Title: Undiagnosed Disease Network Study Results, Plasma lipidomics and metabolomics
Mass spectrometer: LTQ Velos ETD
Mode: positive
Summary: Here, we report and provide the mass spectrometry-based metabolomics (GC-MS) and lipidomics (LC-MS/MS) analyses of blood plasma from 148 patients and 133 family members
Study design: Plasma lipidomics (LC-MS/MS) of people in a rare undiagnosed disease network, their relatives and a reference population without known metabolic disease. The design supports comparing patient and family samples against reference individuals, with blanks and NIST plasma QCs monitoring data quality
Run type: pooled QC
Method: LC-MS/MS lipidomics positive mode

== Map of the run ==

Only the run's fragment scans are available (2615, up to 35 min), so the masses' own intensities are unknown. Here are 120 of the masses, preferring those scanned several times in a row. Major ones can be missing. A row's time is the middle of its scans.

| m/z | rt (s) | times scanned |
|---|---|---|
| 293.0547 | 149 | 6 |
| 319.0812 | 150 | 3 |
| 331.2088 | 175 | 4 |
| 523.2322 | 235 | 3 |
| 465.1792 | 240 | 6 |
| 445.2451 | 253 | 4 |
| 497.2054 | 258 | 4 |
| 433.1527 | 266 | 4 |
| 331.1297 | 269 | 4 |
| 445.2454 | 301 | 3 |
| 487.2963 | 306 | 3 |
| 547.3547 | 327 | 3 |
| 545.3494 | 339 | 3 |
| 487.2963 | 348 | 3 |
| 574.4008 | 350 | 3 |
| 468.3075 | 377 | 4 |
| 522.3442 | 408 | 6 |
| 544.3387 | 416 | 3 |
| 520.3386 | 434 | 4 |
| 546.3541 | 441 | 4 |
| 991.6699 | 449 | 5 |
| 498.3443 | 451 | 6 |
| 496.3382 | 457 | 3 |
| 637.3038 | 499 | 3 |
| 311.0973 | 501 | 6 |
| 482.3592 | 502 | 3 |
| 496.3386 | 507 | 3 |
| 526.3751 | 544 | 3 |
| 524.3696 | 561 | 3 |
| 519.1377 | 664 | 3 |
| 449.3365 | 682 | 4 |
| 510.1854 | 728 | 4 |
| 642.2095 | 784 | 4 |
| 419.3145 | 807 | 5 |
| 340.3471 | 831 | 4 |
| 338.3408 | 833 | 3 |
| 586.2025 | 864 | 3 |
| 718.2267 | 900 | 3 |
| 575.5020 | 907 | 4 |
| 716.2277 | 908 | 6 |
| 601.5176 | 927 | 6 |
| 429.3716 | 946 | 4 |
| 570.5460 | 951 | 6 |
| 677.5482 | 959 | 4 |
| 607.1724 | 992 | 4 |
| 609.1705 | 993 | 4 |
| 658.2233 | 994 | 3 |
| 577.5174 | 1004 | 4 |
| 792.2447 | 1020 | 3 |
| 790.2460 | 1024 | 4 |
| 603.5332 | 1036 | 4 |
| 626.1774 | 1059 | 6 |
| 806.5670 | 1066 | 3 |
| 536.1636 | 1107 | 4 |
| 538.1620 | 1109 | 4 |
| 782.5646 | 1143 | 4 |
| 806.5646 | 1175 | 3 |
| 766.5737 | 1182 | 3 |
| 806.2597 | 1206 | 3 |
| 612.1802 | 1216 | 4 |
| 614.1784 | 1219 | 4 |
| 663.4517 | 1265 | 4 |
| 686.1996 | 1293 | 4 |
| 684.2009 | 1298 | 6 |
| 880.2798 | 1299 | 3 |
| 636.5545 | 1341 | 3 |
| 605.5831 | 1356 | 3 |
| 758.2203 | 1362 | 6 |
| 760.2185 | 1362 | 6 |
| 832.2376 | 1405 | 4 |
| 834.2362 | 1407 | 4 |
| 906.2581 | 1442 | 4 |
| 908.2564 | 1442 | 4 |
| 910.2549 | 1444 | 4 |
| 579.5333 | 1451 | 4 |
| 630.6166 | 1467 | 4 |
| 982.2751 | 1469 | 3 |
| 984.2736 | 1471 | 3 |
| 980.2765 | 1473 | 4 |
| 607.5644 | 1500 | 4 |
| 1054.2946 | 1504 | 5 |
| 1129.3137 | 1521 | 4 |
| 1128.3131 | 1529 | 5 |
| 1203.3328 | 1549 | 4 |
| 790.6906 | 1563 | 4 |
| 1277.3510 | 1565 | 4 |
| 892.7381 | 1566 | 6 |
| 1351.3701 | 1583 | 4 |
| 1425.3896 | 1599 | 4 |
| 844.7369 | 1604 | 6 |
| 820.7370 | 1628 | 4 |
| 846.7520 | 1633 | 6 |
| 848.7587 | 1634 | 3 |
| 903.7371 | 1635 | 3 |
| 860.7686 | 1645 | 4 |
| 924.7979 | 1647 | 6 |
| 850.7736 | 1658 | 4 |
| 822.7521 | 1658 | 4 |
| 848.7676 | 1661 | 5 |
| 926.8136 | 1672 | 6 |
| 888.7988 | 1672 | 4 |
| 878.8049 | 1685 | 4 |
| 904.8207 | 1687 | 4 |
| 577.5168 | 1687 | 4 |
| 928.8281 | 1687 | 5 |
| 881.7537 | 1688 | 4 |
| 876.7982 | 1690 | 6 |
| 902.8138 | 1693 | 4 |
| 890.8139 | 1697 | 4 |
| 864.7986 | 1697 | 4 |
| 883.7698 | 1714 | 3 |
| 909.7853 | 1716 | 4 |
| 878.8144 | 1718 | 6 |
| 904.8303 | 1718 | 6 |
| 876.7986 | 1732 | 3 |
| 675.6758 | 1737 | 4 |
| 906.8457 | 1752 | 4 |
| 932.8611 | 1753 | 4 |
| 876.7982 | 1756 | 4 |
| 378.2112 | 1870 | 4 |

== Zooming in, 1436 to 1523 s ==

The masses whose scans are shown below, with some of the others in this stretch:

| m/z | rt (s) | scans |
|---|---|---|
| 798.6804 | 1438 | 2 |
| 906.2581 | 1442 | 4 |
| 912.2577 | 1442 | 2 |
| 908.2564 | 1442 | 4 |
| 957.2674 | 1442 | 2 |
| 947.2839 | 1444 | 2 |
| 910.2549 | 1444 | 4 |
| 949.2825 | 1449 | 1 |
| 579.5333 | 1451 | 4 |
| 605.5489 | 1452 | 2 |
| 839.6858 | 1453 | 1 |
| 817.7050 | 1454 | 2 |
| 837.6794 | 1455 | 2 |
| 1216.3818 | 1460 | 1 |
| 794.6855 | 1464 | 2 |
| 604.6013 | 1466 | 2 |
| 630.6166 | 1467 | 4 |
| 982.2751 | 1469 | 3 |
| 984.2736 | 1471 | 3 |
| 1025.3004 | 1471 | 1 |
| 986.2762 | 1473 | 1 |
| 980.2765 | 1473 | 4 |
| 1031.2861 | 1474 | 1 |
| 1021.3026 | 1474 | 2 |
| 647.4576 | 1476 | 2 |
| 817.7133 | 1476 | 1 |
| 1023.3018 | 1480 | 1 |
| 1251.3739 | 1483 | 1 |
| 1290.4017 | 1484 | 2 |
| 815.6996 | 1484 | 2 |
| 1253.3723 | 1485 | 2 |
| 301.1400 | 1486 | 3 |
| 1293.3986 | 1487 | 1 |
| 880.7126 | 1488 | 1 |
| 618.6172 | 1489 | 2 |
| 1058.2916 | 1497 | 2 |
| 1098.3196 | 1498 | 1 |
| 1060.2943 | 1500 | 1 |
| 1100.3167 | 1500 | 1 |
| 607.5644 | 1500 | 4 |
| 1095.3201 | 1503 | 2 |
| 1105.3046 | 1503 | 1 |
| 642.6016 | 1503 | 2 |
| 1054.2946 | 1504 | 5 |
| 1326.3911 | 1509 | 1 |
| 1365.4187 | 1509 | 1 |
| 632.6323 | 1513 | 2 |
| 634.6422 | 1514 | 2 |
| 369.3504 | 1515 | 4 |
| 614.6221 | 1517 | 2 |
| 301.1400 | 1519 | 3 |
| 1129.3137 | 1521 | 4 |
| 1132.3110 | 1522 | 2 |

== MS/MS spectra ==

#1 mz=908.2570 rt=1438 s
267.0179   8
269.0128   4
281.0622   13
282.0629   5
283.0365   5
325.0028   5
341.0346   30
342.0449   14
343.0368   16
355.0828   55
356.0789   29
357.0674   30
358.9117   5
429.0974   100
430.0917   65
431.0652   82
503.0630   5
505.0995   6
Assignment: Likely siloxane background ion. This scan alone may not settle the call. Confidence 0.93.

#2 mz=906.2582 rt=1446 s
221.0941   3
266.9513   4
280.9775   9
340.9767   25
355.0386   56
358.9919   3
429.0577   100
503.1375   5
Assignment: Likely siloxane background ion. This scan alone may not settle the call. Confidence 0.93.

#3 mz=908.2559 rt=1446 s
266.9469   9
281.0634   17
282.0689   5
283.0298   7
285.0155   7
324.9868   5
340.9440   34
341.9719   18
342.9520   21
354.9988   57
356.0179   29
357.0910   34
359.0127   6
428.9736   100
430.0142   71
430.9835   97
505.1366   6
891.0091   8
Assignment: Likely siloxane background ion. This scan alone may not settle the call. Confidence 0.93.

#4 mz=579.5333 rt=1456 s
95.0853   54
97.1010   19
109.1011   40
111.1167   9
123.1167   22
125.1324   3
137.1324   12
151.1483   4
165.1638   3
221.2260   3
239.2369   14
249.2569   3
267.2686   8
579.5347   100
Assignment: Ion formula probably C37H71O4+.
Fragment ions:
579.5347: precursor
267.2686: C18H35O+
249.2569: C18H33+
239.2369: C16H31O+
221.2260: C16H29+
165.1638: C12H21+
151.1483: C11H19+
137.1324: C10H17+
125.1324: C9H17+
123.1167: C9H15+
111.1167: C8H15+
109.1011: C8H13+
97.1010: C7H13+
95.0853: C7H11+

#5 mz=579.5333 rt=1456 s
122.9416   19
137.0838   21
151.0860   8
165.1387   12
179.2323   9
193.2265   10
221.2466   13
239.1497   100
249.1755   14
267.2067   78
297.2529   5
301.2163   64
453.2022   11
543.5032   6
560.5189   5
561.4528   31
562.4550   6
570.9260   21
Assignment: Composition C37H71O4+; not identified further. This scan alone may not settle the call.

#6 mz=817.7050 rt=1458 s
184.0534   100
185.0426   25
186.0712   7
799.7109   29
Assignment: Ion formula probably C47H96N2O6P+. What was isolated is the M+2 isotope of that ion.

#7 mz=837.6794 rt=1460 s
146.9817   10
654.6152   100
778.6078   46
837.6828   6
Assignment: Probably SM 42:1;O2, C47H95N2O6P, as [M+Na]+. Confidence 0.83.
Fragment ions:
837.6828: precursor
778.6078: C44H86NNaO6P+ (loss of C3H9N)
146.9817: C2H5NaO4P+

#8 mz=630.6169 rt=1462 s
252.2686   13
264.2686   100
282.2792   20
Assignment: A weak lead: Cer 42:2;O2, C42H81NO3, [M+H-H2O]+. Confidence 0.67.
Fragment ions:
282.2792: C18H36NO+
264.2686: C18H34N+
252.2686: C17H34N+

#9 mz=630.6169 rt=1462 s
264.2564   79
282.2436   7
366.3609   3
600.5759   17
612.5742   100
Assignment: Composition C42H80NO2+; not identified further. This scan alone may not settle the call. Some main peaks are unassigned, so the spectrum may be mixed.

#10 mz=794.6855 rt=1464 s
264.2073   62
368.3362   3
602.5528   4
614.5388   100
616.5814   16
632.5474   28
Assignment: Composition C48H92NO7+; not identified further. This scan alone may not settle the call.

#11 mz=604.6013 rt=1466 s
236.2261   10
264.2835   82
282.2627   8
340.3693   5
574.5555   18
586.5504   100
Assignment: Composition C40H78NO2+; not identified further. This scan alone may not settle the call. Some main peaks are unassigned, so the spectrum may be mixed.

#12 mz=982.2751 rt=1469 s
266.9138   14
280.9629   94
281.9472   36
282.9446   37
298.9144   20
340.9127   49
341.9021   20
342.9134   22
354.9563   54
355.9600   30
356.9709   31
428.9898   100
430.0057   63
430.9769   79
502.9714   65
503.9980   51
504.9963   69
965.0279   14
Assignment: Likely siloxane background ion. This scan alone may not settle the call. Confidence 0.93.

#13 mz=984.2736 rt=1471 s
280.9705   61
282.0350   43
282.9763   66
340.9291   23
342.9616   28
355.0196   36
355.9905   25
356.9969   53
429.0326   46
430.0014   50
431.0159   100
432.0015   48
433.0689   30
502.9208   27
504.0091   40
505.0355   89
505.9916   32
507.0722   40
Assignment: Likely siloxane background ion. This scan alone may not settle the call. Confidence 0.93.

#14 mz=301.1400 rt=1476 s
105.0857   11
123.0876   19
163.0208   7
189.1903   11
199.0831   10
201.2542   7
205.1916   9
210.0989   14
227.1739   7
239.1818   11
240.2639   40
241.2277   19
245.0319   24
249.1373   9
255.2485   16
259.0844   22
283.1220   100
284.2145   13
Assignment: Ion formula probably C16H22NaO4+. This scan alone may not settle the call.

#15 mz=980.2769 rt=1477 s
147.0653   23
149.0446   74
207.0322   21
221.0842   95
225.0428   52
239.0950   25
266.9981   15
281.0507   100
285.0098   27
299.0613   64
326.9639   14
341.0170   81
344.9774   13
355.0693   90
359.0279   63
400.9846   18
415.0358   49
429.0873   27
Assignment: Fragments with one fitting formula: 149.0446 C5H9O5+, 147.0653 C6H11O4+. No formula scored well. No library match.

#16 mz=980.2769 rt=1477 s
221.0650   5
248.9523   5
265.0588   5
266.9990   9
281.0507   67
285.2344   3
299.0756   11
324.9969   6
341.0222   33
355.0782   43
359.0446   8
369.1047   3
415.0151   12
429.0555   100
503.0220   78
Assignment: Likely formula C45H51NO22 ([M+Na]+, ion C45H51NNaO22+). This scan alone may not settle the call. Confidence 0.93.
Fragment ions:
415.0151: C15H11O14+
359.0446: C10H15O14+
355.0782: C17H16NaO7+
299.0756: C13H15O8+
281.0507: C9H13O10+
266.9990: C7H7O11+
221.0650: C8H13O7+

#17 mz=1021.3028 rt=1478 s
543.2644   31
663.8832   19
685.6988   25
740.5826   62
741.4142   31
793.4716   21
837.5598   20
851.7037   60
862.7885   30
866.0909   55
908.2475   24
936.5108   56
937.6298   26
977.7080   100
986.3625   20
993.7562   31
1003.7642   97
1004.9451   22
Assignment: Ion formula probably C47H54N2NaO22+. Another ion of the same compound would help confirm this.

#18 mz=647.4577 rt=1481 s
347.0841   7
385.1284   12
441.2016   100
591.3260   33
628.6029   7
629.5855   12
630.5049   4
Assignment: Composition C42H64O3P+; not identified further. This scan alone may not settle the call.

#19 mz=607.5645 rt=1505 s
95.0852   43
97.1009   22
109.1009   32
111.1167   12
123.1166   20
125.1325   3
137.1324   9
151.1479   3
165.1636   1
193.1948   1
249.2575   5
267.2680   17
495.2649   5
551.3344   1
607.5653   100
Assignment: Composition C39H75O4+; not identified further. Confidence 1.00.
Fragment ions:
607.5653: precursor
267.2680: C18H35O+
249.2575: C18H33+
151.1479: C11H19+
137.1324: C10H17+
125.1325: C9H17+
123.1166: C9H15+
111.1167: C8H15+
109.1009: C8H13+
97.1009: C7H13+
95.0852: C7H11+

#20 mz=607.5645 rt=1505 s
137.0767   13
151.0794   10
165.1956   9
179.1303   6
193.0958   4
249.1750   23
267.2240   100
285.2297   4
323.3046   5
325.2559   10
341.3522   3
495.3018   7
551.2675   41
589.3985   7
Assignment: Composition C39H75O4+; not identified further. This scan alone may not settle the call.

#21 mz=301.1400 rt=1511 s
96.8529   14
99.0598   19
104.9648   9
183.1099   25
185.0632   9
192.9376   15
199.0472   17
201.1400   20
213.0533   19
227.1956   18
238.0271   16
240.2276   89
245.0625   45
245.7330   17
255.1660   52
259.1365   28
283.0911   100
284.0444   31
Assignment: Ion formula probably C16H22NaO4+. This scan alone may not settle the call.

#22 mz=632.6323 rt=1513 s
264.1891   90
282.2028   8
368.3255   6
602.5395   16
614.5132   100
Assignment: Ion formula probably C42H82NO2+. This scan alone may not settle the call. Some main peaks are unassigned, so the spectrum may be mixed.

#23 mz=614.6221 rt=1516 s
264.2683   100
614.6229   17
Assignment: Probably Cer 42:1;O2, C42H83NO3, as [M+H-2H2O]+. Confidence 0.88.
Fragment ions:
614.6229: precursor
264.2683: C18H34N+

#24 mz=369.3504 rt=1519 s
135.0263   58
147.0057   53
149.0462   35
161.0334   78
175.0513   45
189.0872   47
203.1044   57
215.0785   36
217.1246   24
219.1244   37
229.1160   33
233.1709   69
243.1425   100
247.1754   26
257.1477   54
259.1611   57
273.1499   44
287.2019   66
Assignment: Composition C27H45+; not identified further. This scan alone may not settle the call. Some main peaks are unassigned, so the spectrum may be mixed.

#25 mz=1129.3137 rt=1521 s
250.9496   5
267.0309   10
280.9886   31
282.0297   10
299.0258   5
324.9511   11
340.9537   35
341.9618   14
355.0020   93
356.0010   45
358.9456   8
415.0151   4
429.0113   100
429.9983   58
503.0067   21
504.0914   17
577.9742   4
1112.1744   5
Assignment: Likely siloxane background ion. This scan alone may not settle the call. Confidence 0.93.

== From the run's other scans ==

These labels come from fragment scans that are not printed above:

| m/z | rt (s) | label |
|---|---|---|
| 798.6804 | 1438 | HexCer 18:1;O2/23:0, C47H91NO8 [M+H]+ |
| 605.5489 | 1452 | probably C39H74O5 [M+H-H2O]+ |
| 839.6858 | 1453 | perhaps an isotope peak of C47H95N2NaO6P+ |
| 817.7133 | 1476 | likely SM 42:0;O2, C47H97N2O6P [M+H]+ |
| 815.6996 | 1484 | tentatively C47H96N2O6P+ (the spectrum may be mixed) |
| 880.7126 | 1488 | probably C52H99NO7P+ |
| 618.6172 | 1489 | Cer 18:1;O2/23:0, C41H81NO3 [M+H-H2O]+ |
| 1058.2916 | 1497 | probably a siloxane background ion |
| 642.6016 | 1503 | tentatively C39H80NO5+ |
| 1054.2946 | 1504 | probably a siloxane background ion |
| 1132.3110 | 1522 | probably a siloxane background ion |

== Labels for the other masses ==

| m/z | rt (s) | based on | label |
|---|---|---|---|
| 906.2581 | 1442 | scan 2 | probably a siloxane background ion |
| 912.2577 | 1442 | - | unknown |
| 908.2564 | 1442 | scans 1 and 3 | probably a siloxane background ion |
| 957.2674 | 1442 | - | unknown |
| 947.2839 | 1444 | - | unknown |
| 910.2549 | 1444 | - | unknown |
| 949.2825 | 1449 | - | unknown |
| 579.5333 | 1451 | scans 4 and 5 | tentatively C37H71O4+ |
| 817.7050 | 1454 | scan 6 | perhaps an isotope peak of C47H96N2O6P+ |
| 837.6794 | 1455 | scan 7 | likely SM 42:1;O2, C47H95N2O6P [M+Na]+ |
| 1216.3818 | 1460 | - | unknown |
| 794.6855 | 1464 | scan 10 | probably C48H92NO7+ |
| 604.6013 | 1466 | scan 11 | probably C40H78NO2+ (the spectrum may be mixed) |
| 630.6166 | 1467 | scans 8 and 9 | tentatively Cer 42:2;O2, C42H81NO3 [M+H-H2O]+ |
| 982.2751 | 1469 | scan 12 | probably a siloxane background ion |
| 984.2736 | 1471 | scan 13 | probably a siloxane background ion |
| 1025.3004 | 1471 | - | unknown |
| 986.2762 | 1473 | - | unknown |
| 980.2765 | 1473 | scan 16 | probably C45H51NO22 [M+Na]+ |
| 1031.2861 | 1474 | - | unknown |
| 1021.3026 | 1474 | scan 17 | tentatively C47H54N2NaO22+ |
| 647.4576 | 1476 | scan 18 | probably C42H64O3P+ |
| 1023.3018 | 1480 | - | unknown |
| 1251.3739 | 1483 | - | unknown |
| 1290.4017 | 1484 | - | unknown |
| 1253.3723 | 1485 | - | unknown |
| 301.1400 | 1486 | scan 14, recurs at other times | tentatively C16H22NaO4+ (perhaps background, or a peak's tail) |
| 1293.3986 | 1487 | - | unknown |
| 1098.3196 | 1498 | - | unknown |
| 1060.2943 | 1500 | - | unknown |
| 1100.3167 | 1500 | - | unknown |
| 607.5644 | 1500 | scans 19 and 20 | C39H75O4+ |
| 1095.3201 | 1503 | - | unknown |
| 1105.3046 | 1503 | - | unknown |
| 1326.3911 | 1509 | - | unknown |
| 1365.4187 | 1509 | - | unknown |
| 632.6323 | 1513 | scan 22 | tentatively C42H82NO2+ (the spectrum may be mixed) |
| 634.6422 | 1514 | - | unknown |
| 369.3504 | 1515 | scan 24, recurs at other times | probably C27H45+ (the spectrum may be mixed) (perhaps background, or a peak's tail) |
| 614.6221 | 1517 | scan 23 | likely Cer 42:1;O2, C42H83NO3 [M+H-2H2O]+ |
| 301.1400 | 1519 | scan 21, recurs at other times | tentatively C16H22NaO4+ (perhaps background, or a peak's tail) |
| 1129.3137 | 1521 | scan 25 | probably a siloxane background ion |